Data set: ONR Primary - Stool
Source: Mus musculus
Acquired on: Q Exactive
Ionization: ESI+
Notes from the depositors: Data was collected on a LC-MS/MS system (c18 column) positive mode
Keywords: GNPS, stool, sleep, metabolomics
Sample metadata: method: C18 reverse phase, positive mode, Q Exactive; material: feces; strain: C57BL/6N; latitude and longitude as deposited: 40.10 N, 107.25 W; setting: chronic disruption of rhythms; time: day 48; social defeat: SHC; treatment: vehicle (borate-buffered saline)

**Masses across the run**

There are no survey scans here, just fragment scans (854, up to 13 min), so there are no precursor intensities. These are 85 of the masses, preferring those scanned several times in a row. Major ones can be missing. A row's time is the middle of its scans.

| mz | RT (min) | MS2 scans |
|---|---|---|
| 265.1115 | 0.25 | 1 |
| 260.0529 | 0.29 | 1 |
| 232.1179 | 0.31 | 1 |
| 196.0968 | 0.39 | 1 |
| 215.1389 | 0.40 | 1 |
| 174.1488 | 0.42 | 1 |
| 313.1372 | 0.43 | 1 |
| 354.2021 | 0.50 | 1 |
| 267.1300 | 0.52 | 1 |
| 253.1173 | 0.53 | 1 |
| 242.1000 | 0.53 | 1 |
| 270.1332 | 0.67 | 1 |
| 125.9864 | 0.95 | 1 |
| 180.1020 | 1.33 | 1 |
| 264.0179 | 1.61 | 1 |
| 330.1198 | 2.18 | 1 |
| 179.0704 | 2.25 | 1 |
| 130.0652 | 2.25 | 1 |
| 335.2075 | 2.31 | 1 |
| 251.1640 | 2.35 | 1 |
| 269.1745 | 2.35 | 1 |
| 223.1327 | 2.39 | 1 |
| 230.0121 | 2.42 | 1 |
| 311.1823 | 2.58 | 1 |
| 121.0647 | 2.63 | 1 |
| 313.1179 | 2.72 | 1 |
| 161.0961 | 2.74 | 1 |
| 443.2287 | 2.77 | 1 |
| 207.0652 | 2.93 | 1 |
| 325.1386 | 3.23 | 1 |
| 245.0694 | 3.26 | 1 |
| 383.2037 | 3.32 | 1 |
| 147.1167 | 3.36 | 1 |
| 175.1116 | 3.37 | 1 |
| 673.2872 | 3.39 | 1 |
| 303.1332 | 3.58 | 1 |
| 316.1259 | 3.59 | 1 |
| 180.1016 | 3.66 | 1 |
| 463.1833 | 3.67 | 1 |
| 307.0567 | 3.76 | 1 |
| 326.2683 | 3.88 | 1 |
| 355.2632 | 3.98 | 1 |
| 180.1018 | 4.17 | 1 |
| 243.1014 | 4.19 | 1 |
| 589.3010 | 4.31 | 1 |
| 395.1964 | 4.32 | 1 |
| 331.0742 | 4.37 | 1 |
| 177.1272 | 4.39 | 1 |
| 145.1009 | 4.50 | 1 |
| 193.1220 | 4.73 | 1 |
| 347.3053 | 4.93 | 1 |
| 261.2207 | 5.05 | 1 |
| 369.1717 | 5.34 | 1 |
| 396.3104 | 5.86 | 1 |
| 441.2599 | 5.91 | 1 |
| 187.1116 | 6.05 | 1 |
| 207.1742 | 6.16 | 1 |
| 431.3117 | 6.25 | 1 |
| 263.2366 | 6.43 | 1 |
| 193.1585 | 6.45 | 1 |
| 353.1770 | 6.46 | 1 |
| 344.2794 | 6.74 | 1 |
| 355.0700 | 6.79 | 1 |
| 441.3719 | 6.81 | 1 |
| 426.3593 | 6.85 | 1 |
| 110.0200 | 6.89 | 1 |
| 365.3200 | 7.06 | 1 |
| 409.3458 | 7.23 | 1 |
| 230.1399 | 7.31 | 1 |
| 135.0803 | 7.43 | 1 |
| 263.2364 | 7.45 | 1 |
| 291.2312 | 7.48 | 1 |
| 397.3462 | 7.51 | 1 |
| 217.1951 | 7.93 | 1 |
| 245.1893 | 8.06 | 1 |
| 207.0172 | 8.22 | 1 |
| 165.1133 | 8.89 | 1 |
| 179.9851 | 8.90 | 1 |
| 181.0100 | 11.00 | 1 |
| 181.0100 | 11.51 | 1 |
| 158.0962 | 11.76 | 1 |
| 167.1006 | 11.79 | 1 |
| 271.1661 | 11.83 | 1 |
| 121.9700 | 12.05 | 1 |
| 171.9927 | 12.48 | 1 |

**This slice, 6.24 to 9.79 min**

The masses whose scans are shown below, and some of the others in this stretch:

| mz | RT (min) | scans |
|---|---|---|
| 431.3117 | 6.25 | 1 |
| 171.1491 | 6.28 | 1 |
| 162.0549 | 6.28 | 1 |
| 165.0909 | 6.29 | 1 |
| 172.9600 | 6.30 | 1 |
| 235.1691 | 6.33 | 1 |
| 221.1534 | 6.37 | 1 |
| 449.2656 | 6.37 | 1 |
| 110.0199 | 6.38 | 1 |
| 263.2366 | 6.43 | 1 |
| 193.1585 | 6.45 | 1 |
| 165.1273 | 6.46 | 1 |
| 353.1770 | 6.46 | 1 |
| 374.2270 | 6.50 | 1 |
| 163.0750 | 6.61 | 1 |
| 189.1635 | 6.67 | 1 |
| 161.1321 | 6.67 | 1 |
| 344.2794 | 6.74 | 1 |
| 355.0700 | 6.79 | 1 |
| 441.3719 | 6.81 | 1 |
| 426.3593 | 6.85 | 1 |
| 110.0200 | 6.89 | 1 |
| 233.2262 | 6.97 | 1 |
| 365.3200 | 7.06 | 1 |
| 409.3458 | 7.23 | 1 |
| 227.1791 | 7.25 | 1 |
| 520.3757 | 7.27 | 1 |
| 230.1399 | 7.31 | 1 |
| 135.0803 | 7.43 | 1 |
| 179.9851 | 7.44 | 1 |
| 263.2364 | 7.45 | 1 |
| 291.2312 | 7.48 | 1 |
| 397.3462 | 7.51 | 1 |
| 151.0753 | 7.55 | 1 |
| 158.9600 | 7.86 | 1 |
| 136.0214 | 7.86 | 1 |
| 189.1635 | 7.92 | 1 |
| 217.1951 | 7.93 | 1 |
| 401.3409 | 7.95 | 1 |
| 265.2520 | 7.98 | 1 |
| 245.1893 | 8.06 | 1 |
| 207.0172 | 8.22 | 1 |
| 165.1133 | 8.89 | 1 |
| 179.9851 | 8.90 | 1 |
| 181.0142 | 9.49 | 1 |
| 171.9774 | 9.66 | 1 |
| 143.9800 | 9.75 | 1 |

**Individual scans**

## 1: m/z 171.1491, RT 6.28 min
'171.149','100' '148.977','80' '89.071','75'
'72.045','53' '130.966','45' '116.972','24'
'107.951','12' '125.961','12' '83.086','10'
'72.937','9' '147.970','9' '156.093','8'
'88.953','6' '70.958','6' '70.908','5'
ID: Best ion formula, uncertain: C9H19N2O+.

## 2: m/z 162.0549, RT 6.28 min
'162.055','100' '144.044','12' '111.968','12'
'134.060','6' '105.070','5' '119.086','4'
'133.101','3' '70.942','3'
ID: C9H8NO2+; most likely C9H7NO2 as [M+H]+. No structure assigned.

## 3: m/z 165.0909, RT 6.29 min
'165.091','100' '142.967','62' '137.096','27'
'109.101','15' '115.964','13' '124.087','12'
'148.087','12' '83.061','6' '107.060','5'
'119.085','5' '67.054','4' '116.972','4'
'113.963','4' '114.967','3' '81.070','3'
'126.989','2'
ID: Ion formula C10H13O2+; adduct and structure open.

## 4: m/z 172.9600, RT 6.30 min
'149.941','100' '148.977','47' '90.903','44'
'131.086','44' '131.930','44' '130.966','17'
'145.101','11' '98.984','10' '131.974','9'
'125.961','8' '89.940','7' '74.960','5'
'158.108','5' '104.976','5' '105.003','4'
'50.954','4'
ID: Reads as inorganic or metal-containing ion.

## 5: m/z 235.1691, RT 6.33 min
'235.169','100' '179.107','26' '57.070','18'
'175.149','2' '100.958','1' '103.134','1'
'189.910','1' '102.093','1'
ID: Likely 3,5-Ditert-butyl-4-hydroxybenzaldehyde, CC(C)(C)c1cc(C=O)cc(C(C)(C)C)c1O (C15H22O2, [M+H]+).
Peaks:
- 235.169: C15H23O2+ (precursor)
- 179.107: C11H15O2+ (*c1cc(C=O)cc(C(C)(C)C)c1O)
- 175.149: C13H19+ (C2H4O2 lost)
- 57.070: C4H9+ (*C(C)(C)C)
Ranked candidates for C15H22O2 [M+H]+:
- 3,5-Ditert-butyl-4-hydroxybenzaldehyde, CC(C)(C)c1cc(C=O)cc(C(C)(C)C)c1O (87%)
- 3,5-Di-tert-butylsalicylaldehyde, CC(C)(C)c1cc(C=O)c(O)c(C(C)(C)C)c1 (6%)
- not listed (7%)

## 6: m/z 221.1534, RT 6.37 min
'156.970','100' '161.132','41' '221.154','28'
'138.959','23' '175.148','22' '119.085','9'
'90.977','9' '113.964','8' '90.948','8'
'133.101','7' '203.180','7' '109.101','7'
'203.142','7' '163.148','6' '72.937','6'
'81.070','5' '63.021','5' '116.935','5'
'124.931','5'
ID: Best ion formula, uncertain: C14H21O2+. Some main peaks are unassigned, so the spectrum may be mixed.

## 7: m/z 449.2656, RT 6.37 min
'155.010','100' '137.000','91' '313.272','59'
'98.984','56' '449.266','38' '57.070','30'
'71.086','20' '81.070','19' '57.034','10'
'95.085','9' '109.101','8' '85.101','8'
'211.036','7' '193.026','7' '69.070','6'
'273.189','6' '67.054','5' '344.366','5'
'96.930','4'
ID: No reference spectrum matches. No formula scored well. By mass alone: 109.101 C8H13+, 95.085 C7H11+, 85.101 C6H13+, 81.070 C6H9+, 71.086 C5H11+, 69.070 C5H9+, 67.054 C5H7+, 57.070 C4H9+, 57.034 C3H5O+.

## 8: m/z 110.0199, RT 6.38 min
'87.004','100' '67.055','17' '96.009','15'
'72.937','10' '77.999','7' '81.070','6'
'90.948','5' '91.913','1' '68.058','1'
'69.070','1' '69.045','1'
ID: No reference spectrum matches. No formula scored well.

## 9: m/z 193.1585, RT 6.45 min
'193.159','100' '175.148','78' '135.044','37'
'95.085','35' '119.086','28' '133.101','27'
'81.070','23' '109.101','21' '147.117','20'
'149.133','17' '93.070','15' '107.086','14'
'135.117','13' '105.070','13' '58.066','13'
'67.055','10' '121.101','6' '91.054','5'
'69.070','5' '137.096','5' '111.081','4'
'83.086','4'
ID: C13H21O+; most likely C13H20O as [M+H]+. No structure assigned.
Peaks:
- 193.159: C13H21O+ (precursor)
- 175.148: C13H19+ (H2O lost)
- 149.133: C11H17+ (C2H4O lost)
- 147.117: C11H15+ (C2H6O lost)
- 137.096: C9H13O+ (C4H8 lost)
- 135.117: C10H15+ (C3H6O lost)
- 133.101: C10H13+ (C3H8O lost)
- 121.101: C9H13+ (C4H8O lost)
- 119.086: C9H11+ (C4H10O lost)
- 111.081: C7H11O+ (C6H10 lost)
- 109.101: C8H13+ (C5H8O lost)
- 107.086: C8H11+ (C5H10O lost)
- 105.070: C8H9+ (C5H12O lost)
- 95.085: C7H11+ (C6H10O lost)
- 93.070: C7H9+ (C6H12O lost)
- 91.054: C7H7+ (C6H14O lost)
- 83.086: C6H11+ (C7H10O lost)
- 81.070: C6H9+ (C7H12O lost)
- 69.070: C5H9+ (C8H12O lost)
- 67.055: C5H7+ (C8H14O lost)

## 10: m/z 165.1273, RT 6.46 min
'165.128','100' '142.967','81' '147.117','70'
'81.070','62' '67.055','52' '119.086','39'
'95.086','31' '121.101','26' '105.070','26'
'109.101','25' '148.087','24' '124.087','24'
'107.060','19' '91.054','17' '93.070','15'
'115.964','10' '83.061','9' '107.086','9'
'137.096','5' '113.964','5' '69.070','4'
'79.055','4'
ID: Ion formula C11H17O+; adduct and structure open.
Peaks:
- 165.128: C11H17O+ (precursor)
- 147.117: C11H15+ (H2O lost)
- 137.096: C9H13O+ (C2H4 lost)
- 121.101: C9H13+ (C2H4O lost)
- 119.086: C9H11+ (C2H6O lost)
- 109.101: C8H13+ (C3H4O lost)
- 107.086: C8H11+ (C3H6O lost)
- 105.070: C8H9+ (C3H8O lost)
- 95.086: C7H11+ (C4H6O lost)
- 93.070: C7H9+ (C4H8O lost)
- 91.054: C7H7+ (C4H10O lost)
- 81.070: C6H9+ (C5H8O lost)
- 79.055: C6H7+ (C5H10O lost)
- 69.070: C5H9+ (C6H8O lost)
- 67.055: C5H7+ (C6H10O lost)

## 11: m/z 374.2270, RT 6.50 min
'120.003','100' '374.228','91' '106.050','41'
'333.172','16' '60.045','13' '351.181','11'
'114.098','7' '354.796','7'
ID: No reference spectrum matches. No formula scored well. By mass alone: 106.050 C3H8NO3+, 60.045 C2H6NO+.

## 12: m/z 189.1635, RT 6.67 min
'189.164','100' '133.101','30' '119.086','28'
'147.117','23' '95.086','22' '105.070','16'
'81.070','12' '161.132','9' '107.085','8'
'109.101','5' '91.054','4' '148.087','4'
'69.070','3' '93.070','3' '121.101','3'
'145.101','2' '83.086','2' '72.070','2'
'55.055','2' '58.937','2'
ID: Ion formula C14H21+; adduct and structure open.
Peaks:
- 189.164: C14H21+ (precursor)
- 161.132: C12H17+ (C2H4 lost)
- 147.117: C11H15+ (C3H6 lost)
- 145.101: C11H13+ (C3H8 lost)
- 133.101: C10H13+ (C4H8 lost)
- 121.101: C9H13+ (C5H8 lost)
- 119.086: C9H11+ (C5H10 lost)
- 109.101: C8H13+ (C6H8 lost)
- 107.085: C8H11+ (C6H10 lost)
- 105.070: C8H9+ (C6H12 lost)
- 95.086: C7H11+ (C7H10 lost)
- 93.070: C7H9+ (C7H12 lost)
- 91.054: C7H7+ (C7H14 lost)
- 83.086: C6H11+ (C8H10 lost)
- 81.070: C6H9+ (C8H12 lost)
- 69.070: C5H9+ (C9H12 lost)
- 55.055: C4H7+ (C10H14 lost)

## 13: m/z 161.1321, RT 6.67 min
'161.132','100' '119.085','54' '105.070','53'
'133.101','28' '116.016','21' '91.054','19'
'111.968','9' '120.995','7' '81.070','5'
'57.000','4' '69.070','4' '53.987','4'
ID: Ion formula C12H17+; adduct and structure open.
Peaks:
- 161.132: C12H17+ (precursor)
- 133.101: C10H13+ (C2H4 lost)
- 119.085: C9H11+ (C3H6 lost)
- 105.070: C8H9+ (C4H8 lost)
- 91.054: C7H7+ (C5H10 lost)
- 81.070: C6H9+ (C6H8 lost)
- 69.070: C5H9+ (C7H8 lost)
Ranked candidates for C12H18O [M+H-H2O]+:
- 1-ethenyl-2-methyl-5-prop-1-en-2-ylcyclohex-2-en-1-ol, C=CC1(O)CC(C(=C)C)CC=C1C (7%)
- CC1(C)C2CC=C(C3(O)CC3)C1C2 (7%)
- 2-ethenyl-6-ethylidenebicyclo[2.2.2]octan-2-ol, C=CC1(O)CC2CCC1C(=CC)C2 (6%)
- not listed (80%)

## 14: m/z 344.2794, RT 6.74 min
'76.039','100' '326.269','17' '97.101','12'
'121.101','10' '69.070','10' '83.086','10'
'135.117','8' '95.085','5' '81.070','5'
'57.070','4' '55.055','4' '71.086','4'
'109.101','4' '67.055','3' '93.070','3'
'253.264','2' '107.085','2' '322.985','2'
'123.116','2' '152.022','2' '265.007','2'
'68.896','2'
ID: Ion formula C19H38NO4+; adduct and structure open. Likely class: Carboxylic acids and derivatives.
Peaks:
- 326.269: C19H36NO3+ (H2O lost)
- 135.117: C10H15+
- 121.101: C9H13+
- 97.101: C7H13+
- 95.085: C7H11+
- 83.086: C6H11+
- 81.070: C6H9+
- 76.039: C2H6NO2+
- 69.070: C5H9+
- 57.070: C4H9+

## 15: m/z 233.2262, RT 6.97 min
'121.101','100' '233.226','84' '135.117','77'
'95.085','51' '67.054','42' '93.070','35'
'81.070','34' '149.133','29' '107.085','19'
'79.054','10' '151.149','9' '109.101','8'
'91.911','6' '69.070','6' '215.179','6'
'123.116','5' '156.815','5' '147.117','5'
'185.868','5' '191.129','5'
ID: Ion formula C17H29+; adduct and structure open.
Peaks:
- 233.226: C17H29+ (precursor)
- 151.149: C11H19+ (C6H10 lost)
- 149.133: C11H17+ (C6H12 lost)
- 147.117: C11H15+ (C6H14 lost)
- 135.117: C10H15+ (C7H14 lost)
- 123.116: C9H15+ (C8H14 lost)
- 121.101: C9H13+ (C8H16 lost)
- 109.101: C8H13+ (C9H16 lost)
- 107.085: C8H11+ (C9H18 lost)
- 95.085: C7H11+ (C10H18 lost)
- 93.070: C7H9+ (C10H20 lost)
- 81.070: C6H9+ (C11H20 lost)
- 79.054: C6H7+ (C11H22 lost)
- 69.070: C5H9+ (C12H20 lost)
- 67.054: C5H7+ (C12H22 lost)

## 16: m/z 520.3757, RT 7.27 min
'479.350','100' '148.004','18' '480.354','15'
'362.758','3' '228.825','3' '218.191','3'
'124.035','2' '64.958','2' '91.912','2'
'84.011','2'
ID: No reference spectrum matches. Tentative formulas, best first: C27H55NO6P+, score 0.51. Top candidate: [M+H]+ of C27H54NO6P.

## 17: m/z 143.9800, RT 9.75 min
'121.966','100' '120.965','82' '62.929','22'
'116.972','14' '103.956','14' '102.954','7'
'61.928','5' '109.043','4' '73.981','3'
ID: Reads as inorganic or metal-containing ion.

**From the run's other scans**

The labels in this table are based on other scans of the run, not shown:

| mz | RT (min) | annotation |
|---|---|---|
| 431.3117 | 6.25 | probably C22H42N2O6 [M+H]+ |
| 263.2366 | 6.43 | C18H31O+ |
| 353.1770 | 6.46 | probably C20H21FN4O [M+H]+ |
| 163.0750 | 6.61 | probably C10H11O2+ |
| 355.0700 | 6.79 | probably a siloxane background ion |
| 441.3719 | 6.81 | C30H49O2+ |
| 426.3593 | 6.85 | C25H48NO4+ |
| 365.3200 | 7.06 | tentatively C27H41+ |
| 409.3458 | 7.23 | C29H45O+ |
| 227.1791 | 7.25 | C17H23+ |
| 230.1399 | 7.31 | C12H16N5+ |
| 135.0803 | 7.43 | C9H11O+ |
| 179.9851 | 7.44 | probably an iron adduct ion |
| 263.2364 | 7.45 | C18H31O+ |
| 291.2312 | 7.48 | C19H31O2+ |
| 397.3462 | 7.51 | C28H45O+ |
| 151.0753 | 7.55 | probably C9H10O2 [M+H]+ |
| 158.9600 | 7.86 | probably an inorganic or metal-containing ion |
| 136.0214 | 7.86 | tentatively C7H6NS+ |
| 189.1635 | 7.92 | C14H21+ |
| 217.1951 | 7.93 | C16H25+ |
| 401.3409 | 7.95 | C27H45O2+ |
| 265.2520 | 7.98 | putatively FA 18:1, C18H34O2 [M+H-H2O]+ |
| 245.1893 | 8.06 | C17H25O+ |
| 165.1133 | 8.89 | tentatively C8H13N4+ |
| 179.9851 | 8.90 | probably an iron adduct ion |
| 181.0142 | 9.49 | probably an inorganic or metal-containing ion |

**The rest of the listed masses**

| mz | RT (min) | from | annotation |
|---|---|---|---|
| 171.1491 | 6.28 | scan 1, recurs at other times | tentatively C9H19N2O+ (perhaps background, or a peak's tail) |
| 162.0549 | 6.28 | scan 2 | probably C9H7NO2 [M+H]+ |
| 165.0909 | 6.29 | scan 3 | probably C10H13O2+ |
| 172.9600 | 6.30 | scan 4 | probably an inorganic or metal-containing ion |
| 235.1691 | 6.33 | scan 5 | likely 3,5-Ditert-butyl-4-hydroxybenzaldehyde, C15H22O2 [M+H]+, usually a lab contaminant |
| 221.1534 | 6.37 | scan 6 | tentatively C14H21O2+ (the spectrum may be mixed) |
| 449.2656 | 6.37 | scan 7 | not assigned |
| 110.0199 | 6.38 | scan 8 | not assigned |
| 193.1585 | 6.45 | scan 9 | probably C13H20O [M+H]+ |
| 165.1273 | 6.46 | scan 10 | C11H17O+ |
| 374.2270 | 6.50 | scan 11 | not assigned |
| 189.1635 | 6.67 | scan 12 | C14H21+ |
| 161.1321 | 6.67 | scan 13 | C12H17+ |
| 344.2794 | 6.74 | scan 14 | C19H38NO4+ |
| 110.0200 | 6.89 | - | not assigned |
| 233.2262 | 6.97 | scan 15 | C17H29+ |
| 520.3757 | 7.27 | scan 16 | not assigned |
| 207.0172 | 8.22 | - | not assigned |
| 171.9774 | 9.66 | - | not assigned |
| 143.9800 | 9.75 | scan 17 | probably an inorganic or metal-containing ion |